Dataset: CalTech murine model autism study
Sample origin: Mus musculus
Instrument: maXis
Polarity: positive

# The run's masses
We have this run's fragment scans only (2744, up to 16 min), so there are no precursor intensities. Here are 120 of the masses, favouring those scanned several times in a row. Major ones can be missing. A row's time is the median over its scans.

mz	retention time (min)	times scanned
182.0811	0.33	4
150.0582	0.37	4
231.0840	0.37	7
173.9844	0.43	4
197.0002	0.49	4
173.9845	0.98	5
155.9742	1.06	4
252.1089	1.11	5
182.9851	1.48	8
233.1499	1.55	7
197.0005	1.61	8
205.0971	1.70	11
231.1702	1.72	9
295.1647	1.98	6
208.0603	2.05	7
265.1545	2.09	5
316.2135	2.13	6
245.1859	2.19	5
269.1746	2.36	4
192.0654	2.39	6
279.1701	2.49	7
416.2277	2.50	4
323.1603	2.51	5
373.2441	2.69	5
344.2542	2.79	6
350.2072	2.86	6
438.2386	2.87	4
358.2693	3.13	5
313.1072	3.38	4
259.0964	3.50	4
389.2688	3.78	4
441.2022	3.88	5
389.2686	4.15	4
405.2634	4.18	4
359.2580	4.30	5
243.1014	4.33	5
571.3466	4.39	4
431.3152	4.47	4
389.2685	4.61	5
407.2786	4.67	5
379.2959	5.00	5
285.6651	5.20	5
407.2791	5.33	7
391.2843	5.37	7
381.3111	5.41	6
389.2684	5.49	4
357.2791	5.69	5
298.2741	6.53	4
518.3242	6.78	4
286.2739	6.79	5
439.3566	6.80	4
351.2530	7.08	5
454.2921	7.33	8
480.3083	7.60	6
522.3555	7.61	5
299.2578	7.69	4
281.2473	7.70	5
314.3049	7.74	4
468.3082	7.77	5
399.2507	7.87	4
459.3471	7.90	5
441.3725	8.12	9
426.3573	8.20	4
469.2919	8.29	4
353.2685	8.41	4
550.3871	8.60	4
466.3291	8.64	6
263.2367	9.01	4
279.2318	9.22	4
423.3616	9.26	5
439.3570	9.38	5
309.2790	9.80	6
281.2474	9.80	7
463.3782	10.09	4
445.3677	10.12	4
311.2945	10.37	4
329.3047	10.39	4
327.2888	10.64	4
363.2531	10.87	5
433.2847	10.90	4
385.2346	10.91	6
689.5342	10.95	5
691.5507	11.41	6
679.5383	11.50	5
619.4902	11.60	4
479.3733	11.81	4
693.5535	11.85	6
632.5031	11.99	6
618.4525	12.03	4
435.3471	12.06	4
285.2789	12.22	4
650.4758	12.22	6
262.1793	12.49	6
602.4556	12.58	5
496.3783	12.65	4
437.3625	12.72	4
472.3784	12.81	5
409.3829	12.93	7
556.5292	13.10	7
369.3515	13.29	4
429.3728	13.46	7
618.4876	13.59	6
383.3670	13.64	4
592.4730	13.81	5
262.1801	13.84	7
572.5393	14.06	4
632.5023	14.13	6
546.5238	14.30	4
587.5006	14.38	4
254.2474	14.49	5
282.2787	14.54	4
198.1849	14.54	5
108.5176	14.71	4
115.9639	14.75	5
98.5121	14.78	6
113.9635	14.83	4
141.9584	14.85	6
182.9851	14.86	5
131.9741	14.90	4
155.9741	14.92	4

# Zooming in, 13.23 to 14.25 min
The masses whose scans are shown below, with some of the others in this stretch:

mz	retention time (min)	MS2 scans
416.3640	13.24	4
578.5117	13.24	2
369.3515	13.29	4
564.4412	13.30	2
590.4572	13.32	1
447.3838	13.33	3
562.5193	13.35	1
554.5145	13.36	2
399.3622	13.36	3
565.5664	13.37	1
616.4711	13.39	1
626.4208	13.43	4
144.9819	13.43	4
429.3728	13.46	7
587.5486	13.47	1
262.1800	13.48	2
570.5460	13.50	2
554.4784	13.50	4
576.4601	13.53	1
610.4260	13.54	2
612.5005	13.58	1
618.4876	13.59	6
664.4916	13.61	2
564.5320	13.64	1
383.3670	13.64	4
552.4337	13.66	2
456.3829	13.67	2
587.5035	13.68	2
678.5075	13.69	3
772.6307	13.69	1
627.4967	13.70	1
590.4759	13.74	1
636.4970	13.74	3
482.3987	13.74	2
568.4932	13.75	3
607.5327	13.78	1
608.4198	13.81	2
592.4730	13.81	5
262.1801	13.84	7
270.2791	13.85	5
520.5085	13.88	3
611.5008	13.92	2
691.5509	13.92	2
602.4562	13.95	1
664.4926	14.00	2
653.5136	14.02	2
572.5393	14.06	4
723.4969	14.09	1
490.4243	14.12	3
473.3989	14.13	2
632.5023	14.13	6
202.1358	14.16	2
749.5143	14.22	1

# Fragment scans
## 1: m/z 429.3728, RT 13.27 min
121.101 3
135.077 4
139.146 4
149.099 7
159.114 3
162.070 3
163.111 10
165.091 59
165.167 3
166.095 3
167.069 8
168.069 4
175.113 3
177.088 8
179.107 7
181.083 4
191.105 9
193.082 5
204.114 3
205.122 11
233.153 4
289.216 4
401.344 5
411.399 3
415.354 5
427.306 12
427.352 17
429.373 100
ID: Assigned ions: 205.122 C13H17O2+, 179.107 C11H15O2+, 165.091 C10H13O2+, 163.111 C11H15O+. Ion formula C29H49O2+; adduct and structure open. Estimated probability 0.98.

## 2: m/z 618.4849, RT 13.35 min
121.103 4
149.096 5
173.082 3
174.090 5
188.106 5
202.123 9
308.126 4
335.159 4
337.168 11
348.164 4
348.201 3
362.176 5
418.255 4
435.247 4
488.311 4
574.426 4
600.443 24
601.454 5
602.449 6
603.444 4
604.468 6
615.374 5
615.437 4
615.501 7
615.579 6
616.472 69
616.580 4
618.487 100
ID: Small ions: 173.082 C9H9N4+, 149.096 C10H13O+.

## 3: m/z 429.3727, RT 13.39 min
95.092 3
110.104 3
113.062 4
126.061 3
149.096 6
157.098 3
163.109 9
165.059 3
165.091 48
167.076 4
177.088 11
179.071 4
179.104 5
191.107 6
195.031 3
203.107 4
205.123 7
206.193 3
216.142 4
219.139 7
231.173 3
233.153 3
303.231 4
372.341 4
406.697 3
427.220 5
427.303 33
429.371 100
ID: Fragment formulas: 205.123 C13H17O2+, 165.091 C10H13O2+, 149.096 C10H13O+. Ion formula C29H49O2+; adduct and structure open. Estimated probability 0.97.

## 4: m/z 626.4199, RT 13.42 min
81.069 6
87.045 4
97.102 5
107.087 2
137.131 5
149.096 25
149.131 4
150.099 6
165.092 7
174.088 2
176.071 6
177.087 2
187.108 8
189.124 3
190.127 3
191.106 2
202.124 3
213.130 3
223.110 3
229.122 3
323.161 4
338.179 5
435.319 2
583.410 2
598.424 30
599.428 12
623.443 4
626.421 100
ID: Precursor loses CO to 598.424. Small ions: 149.096 C10H13O+.

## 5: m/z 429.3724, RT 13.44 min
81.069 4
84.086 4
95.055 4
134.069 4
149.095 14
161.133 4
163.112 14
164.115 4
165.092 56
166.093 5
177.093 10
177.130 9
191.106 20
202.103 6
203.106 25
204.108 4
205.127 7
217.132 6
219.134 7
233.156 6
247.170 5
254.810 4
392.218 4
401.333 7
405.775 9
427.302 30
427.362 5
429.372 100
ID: Assigned product ions: 203.106 C13H15O2+, 191.106 C12H15O2+. Ion formula C29H49O2+; adduct and structure open.

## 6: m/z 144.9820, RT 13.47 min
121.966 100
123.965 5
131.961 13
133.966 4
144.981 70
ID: Reads as inorganic or metal-containing ion. Estimated probability 0.80.

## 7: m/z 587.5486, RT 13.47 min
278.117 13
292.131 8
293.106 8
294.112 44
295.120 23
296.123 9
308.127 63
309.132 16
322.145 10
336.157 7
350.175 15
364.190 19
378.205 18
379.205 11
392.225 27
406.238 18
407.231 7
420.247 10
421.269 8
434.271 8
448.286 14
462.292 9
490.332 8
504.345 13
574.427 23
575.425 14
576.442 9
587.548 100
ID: Ion formula C36H72N2NaO2+; adduct and structure open. Another ion of the same compound would help confirm this.

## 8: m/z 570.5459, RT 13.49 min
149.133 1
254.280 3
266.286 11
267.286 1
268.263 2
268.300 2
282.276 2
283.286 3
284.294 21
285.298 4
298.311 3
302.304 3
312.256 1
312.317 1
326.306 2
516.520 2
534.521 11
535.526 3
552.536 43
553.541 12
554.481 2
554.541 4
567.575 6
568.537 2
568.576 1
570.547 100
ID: Precursor loses H2O to 552.536. Assigned product ions: 552.536 C35H70NO3+, 298.311 C19H40NO+, 284.294 C18H38NO+, 268.263 C17H34NO+. Tentatively the lipid Cer 35:0;O3 (C35H71NO4, [M+H]+). Estimated probability 0.51.

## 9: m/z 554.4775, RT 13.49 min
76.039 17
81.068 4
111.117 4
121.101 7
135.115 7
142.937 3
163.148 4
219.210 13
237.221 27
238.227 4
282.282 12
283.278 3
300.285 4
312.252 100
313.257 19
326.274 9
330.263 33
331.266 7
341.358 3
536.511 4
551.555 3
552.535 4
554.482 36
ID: Fragment formulas: 330.263 C18H36NO4+, 312.252 C18H34NO3+, 237.221 C16H29O+. Likely formula C33H63NO5 ([M+H]+, ion C33H64NO5+). Estimated probability 0.97.
Chance of each structure for C33H63NO5 [M+H]+:
Topostin B-553, CCCCCCCCCCCCCC(CC(=O)NCC(=O)O)OC(=O)CCCCCCCCCCCC(C)C 0.17
CC(C)CCCCCCCCCCCC(=O)OC(CCCCCCCCCCC(C)C)CC(=O)NCC(=O)O 0.14
not listed 0.69

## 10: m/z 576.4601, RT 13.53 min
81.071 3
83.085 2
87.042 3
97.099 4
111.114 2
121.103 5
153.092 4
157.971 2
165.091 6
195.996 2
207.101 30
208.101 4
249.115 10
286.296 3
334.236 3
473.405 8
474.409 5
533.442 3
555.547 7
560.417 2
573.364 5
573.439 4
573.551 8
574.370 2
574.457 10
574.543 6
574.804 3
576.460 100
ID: Comes out with scan 9, and together they fit one molecule, C33H63NO5, as [M+H]+ there and [M+Na]+ here. The ion is then C33H63NNaO5+.

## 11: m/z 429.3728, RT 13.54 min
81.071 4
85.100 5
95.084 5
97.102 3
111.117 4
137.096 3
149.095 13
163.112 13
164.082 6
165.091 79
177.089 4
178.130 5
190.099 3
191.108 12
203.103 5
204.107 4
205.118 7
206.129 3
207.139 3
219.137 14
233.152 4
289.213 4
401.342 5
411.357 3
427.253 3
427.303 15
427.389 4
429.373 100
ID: Peaks explained: 401.342 C27H45O2+, 219.137 C14H19O2+, 165.091 C10H13O2+, 163.112 C11H15O+, 149.095 C10H13O+, 85.100 C6H13+. Ion formula C29H49O2+; adduct and structure open. Estimated probability 0.99.

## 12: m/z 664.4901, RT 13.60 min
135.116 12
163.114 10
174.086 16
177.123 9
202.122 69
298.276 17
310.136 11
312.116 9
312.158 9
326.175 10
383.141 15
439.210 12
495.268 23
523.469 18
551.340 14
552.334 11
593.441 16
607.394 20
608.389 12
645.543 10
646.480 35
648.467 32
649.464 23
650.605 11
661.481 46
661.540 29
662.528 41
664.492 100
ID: Precursor loses H2O to 646.480. Peaks explained: 646.480 C35H69NO7P+, 312.158 C12H27NO6P+, 202.122 C13H16NO+, 135.116 C10H15+. Tentatively the lipid PE 30:0 (C35H70NO8P, [M+H]+).

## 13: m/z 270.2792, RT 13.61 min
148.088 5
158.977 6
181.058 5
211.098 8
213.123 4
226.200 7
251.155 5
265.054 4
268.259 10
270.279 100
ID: Ion formula probably C17H36NO+. A better scan would help confirm this.

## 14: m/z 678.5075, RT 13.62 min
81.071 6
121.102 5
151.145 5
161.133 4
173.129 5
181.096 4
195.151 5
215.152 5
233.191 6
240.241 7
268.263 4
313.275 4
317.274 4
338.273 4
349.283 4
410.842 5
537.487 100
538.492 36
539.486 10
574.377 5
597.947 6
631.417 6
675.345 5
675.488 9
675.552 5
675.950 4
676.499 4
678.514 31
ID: Fragments: 537.487 C34H65O4+, 121.102 C9H13+. [M+H]+ of PE 31:0, C36H72NO8P (rule-based lipid annotation).

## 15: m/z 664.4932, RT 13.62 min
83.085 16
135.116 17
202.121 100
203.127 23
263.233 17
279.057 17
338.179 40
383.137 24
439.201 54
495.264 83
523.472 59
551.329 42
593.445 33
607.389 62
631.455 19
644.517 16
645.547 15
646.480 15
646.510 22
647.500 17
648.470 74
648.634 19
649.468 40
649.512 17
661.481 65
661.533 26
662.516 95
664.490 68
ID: Fragment formulas: 646.480 C35H69NO7P+, 523.472 C33H63O4+, 135.116 C10H15+, 83.085 C6H11+. Level 3: PE 30:0 | C35H70NO8P | [M+H]+.

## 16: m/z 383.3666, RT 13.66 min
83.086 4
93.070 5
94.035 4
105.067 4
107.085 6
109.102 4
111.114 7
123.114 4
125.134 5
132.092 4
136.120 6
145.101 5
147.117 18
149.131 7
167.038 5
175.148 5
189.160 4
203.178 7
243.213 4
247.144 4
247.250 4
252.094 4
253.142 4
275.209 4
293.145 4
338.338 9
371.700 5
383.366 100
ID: Ion formula C28H47+; adduct and structure open. A better scan would help confirm this.

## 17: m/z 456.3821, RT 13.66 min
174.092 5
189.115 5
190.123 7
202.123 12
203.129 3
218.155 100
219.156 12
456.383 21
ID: Assigned product ions: 202.123 C13H16NO+, 190.123 C12H16NO+. Ion formula probably C30H50NO2+.

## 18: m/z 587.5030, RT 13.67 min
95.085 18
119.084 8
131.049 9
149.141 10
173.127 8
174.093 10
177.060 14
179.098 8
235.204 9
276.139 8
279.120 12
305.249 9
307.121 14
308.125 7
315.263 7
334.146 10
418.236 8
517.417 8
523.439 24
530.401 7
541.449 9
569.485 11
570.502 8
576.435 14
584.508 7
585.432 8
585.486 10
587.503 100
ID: Fragments: 131.049 C9H7O+, 95.085 C7H11+. Ion formula probably C38H67O4+.

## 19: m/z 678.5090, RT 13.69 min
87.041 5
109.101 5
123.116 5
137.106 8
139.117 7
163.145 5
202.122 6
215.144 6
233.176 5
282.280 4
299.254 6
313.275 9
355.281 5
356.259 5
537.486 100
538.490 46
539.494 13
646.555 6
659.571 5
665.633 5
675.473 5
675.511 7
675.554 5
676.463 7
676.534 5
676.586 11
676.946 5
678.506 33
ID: Assigned ions: 537.486 C34H65O4+, 356.259 C23H34NO2+, 215.144 C15H19O+, 202.122 C13H16NO+, 123.116 C9H15+, 109.101 C8H13+. PE 31:0, C36H72NO8P, [M+H]+; phosphatidylethanolamine by its class-specific fragments.

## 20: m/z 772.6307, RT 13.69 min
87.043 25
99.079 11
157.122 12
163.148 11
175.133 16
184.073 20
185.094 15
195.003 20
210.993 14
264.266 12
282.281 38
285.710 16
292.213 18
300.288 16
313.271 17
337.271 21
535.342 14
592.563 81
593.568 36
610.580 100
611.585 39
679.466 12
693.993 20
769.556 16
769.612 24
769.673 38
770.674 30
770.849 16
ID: Ion formula probably C44H86NO9+. A better scan would help confirm this.

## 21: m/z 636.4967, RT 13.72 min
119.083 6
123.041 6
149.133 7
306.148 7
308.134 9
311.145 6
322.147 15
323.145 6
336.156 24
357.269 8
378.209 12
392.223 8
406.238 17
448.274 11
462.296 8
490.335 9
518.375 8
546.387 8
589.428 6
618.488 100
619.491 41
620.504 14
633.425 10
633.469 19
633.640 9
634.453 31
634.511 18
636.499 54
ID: Ion formula probably C41H66NO4+. A better scan would help confirm this.

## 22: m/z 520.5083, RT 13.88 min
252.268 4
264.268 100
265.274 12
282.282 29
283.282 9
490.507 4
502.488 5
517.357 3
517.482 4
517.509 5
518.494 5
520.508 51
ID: [M+H-H2O]+ of Cer 18:1;O2/16:0, C34H67NO3 (rule-based lipid annotation).

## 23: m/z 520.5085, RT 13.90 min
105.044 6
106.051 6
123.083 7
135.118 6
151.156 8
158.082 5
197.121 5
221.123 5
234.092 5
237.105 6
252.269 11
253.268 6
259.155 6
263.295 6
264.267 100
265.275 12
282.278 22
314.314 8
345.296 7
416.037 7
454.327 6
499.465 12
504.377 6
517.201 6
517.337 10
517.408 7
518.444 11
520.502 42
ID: Fragments: 282.278 C18H36NO+, 252.269 C17H34N+. ceramide; Cer 18:1;O2/16:0; C34H67NO3; [M+H-H2O]+.

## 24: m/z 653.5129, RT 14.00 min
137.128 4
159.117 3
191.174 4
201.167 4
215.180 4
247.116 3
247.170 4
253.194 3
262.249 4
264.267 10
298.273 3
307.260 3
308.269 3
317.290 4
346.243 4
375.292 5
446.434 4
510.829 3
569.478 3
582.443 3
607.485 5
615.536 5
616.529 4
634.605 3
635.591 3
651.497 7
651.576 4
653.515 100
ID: Small ions: 159.117 C12H15+.

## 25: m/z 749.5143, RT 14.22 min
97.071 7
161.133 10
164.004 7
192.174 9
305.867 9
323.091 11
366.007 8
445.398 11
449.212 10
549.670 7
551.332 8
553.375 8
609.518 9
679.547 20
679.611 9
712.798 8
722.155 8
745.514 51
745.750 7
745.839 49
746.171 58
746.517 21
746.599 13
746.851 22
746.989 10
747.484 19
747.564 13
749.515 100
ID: Small ions: 161.133 C12H17+.

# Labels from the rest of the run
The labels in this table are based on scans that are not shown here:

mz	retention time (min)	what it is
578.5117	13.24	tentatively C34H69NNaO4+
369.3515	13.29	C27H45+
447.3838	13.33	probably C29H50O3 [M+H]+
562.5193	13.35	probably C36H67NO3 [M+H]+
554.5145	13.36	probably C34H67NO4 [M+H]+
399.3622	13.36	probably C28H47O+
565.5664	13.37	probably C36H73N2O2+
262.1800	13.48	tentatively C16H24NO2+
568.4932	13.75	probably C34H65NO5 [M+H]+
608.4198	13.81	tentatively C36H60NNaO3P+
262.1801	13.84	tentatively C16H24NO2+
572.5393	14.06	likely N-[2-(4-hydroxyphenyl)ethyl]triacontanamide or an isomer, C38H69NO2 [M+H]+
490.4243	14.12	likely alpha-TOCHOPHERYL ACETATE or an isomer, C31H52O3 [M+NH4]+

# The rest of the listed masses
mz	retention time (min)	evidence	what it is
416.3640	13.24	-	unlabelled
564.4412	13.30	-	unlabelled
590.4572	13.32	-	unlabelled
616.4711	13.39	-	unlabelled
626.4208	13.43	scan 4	unlabelled
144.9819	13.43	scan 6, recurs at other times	probably an inorganic or metal-containing ion (perhaps background, or a peak's tail)
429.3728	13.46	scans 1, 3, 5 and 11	C29H49O2+
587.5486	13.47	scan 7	probably C36H72N2NaO2+
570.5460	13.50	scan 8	tentatively Cer 35:0;O3, C35H71NO4 [M+H]+
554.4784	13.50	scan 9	probably C33H63NO5 [M+H]+
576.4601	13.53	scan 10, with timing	probably [M+Na]+ of the molecule that gives 554.4784 (C33H63NO5)
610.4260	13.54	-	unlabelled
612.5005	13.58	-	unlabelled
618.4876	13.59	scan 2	unlabelled
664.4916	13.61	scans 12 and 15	PE 30:0, C35H70NO8P [M+H]+
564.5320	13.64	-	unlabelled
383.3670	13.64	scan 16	probably C28H47+
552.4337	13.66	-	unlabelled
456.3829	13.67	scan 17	tentatively C30H50NO2+
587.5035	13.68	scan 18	tentatively C38H67O4+
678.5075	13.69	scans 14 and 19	PE 31:0, C36H72NO8P [M+H]+
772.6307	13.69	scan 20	tentatively C44H86NO9+
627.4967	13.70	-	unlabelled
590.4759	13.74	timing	probably [M+Na]+ of the molecule that gives 568.4932 (C34H65NO5)
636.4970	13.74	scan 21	tentatively C41H66NO4+
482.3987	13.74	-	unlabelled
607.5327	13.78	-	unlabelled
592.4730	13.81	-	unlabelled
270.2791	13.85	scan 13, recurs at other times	tentatively C17H36NO+ (perhaps background, or a peak's tail)
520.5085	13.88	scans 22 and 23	Cer 18:1;O2/16:0, C34H67NO3 [M+H-H2O]+
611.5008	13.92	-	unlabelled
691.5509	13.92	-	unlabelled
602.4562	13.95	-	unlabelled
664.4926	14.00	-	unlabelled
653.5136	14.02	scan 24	unlabelled
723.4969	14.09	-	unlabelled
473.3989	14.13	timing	probably [M+H]+ of the molecule that gives 490.4243 (likely alpha-TOCHOPHERYL ACETATE or an isomer)
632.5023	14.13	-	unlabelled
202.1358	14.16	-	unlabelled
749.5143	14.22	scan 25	unlabelled

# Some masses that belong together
- At 13.50 min, 2 masses probably come from one molecule, C33H63NO5: 554.4784 [M+H]+ and 576.4601 [M+Na]+.
- At 13.75 min, 2 masses probably come from one molecule, C34H65NO5: 568.4932 [M+H]+ and 590.4759 [M+Na]+.
- At 14.12 min, 2 masses probably come from one molecule, likely alpha-TOCHOPHERYL ACETATE or an isomer (C31H52O3): 490.4243 [M+NH4]+ and 473.3989 [M+H]+.